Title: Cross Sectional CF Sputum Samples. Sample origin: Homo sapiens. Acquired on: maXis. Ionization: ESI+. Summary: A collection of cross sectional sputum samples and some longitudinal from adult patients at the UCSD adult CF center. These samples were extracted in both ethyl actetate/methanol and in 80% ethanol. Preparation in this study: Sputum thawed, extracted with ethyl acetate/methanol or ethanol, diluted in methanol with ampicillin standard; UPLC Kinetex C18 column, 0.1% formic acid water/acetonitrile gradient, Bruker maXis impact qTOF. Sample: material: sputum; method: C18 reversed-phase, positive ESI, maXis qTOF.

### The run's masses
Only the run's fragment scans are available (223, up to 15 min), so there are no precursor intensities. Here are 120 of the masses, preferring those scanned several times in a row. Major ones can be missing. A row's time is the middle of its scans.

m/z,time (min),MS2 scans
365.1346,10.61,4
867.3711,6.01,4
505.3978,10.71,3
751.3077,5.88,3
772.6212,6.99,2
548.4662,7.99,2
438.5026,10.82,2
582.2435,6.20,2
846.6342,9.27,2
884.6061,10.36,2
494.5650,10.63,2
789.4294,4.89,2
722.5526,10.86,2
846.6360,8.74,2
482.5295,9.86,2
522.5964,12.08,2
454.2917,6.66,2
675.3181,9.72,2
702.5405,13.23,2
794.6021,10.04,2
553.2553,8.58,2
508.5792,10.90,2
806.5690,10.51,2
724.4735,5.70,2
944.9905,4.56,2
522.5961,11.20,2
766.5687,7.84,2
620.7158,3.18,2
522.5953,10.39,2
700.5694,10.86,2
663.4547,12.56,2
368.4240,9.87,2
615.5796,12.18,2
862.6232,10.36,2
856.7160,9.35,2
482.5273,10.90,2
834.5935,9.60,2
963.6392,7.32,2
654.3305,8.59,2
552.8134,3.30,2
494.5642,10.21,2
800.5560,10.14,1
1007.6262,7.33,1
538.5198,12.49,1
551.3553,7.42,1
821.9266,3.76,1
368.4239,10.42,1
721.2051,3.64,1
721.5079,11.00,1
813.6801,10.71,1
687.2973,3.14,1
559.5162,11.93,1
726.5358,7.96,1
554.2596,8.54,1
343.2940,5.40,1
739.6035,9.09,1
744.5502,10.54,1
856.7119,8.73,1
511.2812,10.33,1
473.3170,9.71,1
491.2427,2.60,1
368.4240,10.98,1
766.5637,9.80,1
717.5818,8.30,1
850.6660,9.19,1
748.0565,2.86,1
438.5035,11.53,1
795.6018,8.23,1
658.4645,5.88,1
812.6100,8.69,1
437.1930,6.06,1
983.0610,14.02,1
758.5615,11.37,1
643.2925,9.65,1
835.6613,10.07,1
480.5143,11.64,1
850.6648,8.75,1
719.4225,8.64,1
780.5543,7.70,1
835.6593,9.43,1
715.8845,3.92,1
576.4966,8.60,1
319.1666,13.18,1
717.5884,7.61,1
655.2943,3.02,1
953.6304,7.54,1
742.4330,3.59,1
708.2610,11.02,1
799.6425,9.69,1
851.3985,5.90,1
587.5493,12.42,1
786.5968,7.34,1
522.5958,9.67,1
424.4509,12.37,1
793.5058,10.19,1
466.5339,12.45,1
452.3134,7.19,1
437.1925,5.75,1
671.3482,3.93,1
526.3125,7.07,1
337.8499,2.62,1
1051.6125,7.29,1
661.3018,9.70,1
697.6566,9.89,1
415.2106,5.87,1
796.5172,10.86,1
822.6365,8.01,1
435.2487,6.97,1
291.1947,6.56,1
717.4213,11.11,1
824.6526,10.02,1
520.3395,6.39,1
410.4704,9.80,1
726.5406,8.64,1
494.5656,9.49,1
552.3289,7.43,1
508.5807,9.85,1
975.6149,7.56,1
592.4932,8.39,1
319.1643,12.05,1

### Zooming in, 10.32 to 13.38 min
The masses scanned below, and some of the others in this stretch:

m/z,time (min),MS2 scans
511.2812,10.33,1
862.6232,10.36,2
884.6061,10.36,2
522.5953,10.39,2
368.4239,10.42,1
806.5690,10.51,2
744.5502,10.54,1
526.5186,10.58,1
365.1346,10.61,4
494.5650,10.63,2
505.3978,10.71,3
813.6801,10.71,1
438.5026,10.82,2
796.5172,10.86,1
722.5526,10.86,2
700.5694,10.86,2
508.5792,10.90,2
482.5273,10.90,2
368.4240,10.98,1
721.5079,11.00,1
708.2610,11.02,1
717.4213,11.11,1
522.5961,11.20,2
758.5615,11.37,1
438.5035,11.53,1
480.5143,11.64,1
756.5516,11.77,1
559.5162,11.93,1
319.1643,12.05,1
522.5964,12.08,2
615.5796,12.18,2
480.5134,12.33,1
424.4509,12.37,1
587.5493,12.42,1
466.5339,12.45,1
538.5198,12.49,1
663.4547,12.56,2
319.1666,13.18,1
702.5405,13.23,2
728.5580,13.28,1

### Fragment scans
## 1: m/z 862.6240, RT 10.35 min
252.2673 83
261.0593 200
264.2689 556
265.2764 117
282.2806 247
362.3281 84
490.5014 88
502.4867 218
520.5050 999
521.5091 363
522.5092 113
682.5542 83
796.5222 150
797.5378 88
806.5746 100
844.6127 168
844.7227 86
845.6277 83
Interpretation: Probably Hex2Cer 34:1;O2, C46H87NO13, as [M+H]+. Estimated probability 0.79.
Assigned peaks: 252.2673 C17H34N+; 261.0593 C10H13O8+; 264.2689 C18H34N+; 282.2806 C18H36NO+; 362.3281 C20H44NO4+; 490.5014 C33H64NO+; 520.5050 C34H66NO2+; 844.6127 C46H86NO12+ (loss of H2O)

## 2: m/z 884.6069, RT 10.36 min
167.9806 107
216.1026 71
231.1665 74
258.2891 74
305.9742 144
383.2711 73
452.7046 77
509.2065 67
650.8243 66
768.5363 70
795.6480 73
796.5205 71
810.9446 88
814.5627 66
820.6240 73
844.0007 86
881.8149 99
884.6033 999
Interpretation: Elutes with scan 1, and the two masses fit one molecule, C46H87NO13, as [M+H]+ there and [M+Na]+ here. The ion is then C46H87NNaO13+.

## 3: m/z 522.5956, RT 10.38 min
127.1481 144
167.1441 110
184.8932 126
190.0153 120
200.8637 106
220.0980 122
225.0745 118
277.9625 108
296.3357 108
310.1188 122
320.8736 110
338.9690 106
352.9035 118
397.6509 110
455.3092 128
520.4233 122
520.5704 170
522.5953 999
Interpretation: Best ion formula, uncertain: C36H76N+. Much of the strong signal is not assigned to this ion.

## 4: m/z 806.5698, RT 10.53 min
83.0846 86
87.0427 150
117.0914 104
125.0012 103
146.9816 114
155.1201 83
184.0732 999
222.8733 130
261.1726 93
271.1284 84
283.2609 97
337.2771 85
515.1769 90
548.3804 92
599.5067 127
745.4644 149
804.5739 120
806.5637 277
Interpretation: Probably PC 38:6, C46H80NO8P, as [M+H]+. Estimated probability 0.74.
Assigned peaks: 83.0846 C6H11+; 117.0914 C6H13O2+; 599.5067 C39H67O4+; 806.5637 C46H81NO8P+ precursor

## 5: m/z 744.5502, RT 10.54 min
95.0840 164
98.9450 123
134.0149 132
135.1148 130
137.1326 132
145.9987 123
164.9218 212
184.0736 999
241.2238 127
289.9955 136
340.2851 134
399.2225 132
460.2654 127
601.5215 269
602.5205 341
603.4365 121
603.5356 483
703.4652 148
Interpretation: Best ion formula, uncertain: C41H79NO8P+. Estimated probability 0.74.
Assigned peaks: 137.1326 C10H17+; 340.2851 C20H38NO3+; 601.5215 C39H69O4+; 603.4365 C33H64O7P+ (loss of C8H15NO); 603.5356 C39H71O4+ (loss of C2H8NO4P)

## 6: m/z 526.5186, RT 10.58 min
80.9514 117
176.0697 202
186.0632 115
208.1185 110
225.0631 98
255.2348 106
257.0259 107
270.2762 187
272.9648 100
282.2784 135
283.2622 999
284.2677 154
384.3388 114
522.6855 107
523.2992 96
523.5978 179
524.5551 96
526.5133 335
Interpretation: Best ion formula, uncertain: C33H68NO3+.

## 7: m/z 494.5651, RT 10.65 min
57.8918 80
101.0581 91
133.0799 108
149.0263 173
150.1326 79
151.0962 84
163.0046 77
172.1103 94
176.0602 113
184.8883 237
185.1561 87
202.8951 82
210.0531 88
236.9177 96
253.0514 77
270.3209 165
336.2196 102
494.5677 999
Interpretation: Best ion formula, uncertain: C34H72N+.

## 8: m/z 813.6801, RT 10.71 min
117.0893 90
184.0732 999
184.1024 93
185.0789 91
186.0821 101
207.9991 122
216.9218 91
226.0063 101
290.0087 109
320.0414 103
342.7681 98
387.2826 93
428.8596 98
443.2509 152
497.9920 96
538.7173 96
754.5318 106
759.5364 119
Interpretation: [M+H]+ of SM 42:2;O2, C47H93N2O6P (rule-based lipid annotation).
Assigned peaks: 207.9991 C5H7NO6P+

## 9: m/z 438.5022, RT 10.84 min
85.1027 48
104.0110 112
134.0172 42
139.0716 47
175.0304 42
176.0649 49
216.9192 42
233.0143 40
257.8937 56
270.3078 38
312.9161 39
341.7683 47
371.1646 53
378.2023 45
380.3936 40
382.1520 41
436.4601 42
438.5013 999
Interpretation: Best ion formula, uncertain: C30H64N+. This scan alone may not settle the call.

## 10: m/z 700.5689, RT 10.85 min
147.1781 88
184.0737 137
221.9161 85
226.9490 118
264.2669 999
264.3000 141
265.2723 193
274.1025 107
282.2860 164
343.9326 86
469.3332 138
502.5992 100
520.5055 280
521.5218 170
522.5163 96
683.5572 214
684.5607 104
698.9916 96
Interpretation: Fragments are those of a hexosylceramide. Mass fits HexCer 18:1;O2/16:0, C40H77NO8, as [M+H]+.
Assigned peaks: 264.2669 C18H34N+; 520.5055 C34H66NO2+ (loss of C6H12O6)

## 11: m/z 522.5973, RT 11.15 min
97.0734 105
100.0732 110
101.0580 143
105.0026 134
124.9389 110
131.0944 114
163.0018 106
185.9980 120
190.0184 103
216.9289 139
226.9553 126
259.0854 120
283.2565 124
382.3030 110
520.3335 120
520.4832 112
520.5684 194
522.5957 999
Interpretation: Best ion formula, uncertain: C36H76N+. This scan alone may not settle the call. Much of the strong signal is not assigned to this ion.

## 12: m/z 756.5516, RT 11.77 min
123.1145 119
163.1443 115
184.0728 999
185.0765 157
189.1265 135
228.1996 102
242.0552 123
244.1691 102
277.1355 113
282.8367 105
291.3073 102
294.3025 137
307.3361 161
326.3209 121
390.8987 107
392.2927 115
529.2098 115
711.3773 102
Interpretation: phosphatidylcholine; PC 34:3; C42H78NO8P; [M+H]+.
Assigned peaks: 189.1265 C13H17O+; 244.1691 C16H22NO+; 307.3361 C22H43+

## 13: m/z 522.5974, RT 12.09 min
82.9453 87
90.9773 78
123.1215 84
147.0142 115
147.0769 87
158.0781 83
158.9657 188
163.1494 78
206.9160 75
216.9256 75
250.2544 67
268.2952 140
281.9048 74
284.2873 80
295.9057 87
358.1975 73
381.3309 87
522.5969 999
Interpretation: Best ion formula, uncertain: C36H76N+.

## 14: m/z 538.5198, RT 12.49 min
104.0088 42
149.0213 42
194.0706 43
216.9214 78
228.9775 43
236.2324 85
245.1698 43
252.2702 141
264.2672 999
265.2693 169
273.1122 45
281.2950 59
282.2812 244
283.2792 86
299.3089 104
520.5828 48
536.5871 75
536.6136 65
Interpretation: ceramide; Cer 18:1;O2/16:0; C34H67NO3; [M+H]+.
Assigned peaks: 252.2702 C17H34N+; 264.2672 C18H34N+

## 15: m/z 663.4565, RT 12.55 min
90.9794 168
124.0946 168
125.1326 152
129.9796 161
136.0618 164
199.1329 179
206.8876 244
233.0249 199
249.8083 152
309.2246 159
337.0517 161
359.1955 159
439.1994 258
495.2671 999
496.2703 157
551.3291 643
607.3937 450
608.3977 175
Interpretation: Tentatively Tris(2,4-di-tert-butylphenyl)phosphate, CC(C)(C)c1ccc(OP(=O)(Oc2ccc(C(C)(C)C)cc2C(C)(C)C)Oc2ccc(C(C)(C)C)cc2C(C)(C)C)c(C(C)(C)C)c1 or a related isomer (C42H63O4P, [M+H]+).

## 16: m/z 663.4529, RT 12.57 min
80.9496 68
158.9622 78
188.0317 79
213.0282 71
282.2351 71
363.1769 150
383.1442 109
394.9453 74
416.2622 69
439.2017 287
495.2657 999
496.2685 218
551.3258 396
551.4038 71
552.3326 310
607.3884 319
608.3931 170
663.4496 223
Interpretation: C42H63O4P, [M+H]+: Tris(2,4-di-tert-butylphenyl)phosphate or an isomer (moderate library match). C(C)(C)(C)c1cc(C(C)(C)C)ccc1OP(=O)(Oc1ccc(C(C)(C)C)cc1C(C)(C)C)Oc1ccc(C(C)(C)C)cc1C(C)(C)C.
Assigned peaks: 439.2017 C26H32O4P+; 495.2657 C30H40O4P+ (loss of C12H24); 551.3258 C34H48O4P+ (loss of C8H16); 552.3326 C34H49O4P+•; 607.3884 C38H56O4P+ (loss of C4H8); 663.4496 C42H64O4P+ precursor

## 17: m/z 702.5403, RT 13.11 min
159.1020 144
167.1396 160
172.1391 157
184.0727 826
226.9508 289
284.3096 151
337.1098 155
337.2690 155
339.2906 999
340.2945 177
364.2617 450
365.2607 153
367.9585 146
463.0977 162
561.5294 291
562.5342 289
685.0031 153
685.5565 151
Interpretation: Best ion formula, uncertain: C39H77NO7P+. This scan alone may not settle the call.

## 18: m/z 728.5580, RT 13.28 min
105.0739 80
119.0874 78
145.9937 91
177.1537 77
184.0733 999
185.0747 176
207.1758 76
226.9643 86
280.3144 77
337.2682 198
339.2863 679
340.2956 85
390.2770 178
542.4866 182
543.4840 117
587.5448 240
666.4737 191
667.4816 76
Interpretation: Best ion formula, uncertain: C41H79NO7P+.

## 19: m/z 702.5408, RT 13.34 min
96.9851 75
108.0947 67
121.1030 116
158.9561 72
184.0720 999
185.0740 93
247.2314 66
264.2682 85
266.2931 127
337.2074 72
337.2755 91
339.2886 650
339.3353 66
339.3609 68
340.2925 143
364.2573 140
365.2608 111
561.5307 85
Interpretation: Best ion formula, uncertain: C39H77NO7P+. Estimated probability 0.81. Class: Glycerophospholipids.
Assigned peaks: 264.2682 C18H34N+; 337.2755 C21H37O3+; 339.2886 C21H39O3+; 339.3609 C23H47O+

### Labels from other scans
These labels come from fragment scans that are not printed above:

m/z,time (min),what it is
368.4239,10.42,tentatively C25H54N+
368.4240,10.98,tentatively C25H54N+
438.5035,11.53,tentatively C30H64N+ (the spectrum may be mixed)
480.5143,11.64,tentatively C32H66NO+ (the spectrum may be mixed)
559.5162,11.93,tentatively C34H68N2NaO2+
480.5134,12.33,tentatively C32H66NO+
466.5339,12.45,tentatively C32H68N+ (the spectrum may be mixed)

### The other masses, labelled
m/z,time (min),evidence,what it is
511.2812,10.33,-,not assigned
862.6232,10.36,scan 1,"likely Hex2Cer 34:1;O2, C46H87NO13 [M+H]+"
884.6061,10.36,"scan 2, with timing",probably [M+Na]+ of the molecule that gives 862.6232 (likely Hex2Cer 34:1;O2)
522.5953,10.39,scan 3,tentatively C36H76N+ (the spectrum may be mixed)
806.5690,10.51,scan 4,"likely PC 38:6, C46H80NO8P [M+H]+"
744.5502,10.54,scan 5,tentatively C41H79NO8P+
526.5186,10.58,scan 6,tentatively C33H68NO3+
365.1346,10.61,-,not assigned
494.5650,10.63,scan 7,tentatively C34H72N+
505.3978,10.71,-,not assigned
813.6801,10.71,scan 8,"SM 42:2;O2, C47H93N2O6P [M+H]+"
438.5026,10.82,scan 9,tentatively C30H64N+
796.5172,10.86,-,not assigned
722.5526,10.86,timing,probably [M+Na]+ of the molecule that gives 700.5694 (HexCer 18:1;O2/16:0)
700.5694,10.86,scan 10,"HexCer 18:1;O2/16:0, C40H77NO8 [M+H]+"
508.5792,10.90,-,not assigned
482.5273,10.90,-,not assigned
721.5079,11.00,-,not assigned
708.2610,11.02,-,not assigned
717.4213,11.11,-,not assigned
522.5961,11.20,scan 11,tentatively C36H76N+ (the spectrum may be mixed)
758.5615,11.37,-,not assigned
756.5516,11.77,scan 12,"PC 34:3, C42H78NO8P [M+H]+"
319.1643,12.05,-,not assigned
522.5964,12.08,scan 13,tentatively C36H76N+
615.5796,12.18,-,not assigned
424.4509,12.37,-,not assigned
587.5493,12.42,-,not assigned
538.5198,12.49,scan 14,"Cer 18:1;O2/16:0, C34H67NO3 [M+H]+"
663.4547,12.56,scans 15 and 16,"tentatively Tris(2,4-di-tert-butylphenyl)phosphate or an isomer, C42H63O4P [M+H]+, usually a lab contaminant"
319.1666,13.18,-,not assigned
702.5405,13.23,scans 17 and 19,tentatively C39H77NO7P+
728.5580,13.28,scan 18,tentatively C41H79NO7P+

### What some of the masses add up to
- At 10.36 min, 2 masses probably come from one molecule, likely Hex2Cer 34:1;O2 (C46H87NO13): 862.6232 [M+H]+ and 884.6061 [M+Na]+.
- At 10.86 min, 2 masses probably come from one molecule, HexCer 18:1;O2/16:0 (C40H77NO8): 700.5694 [M+H]+ and 722.5526 [M+Na]+.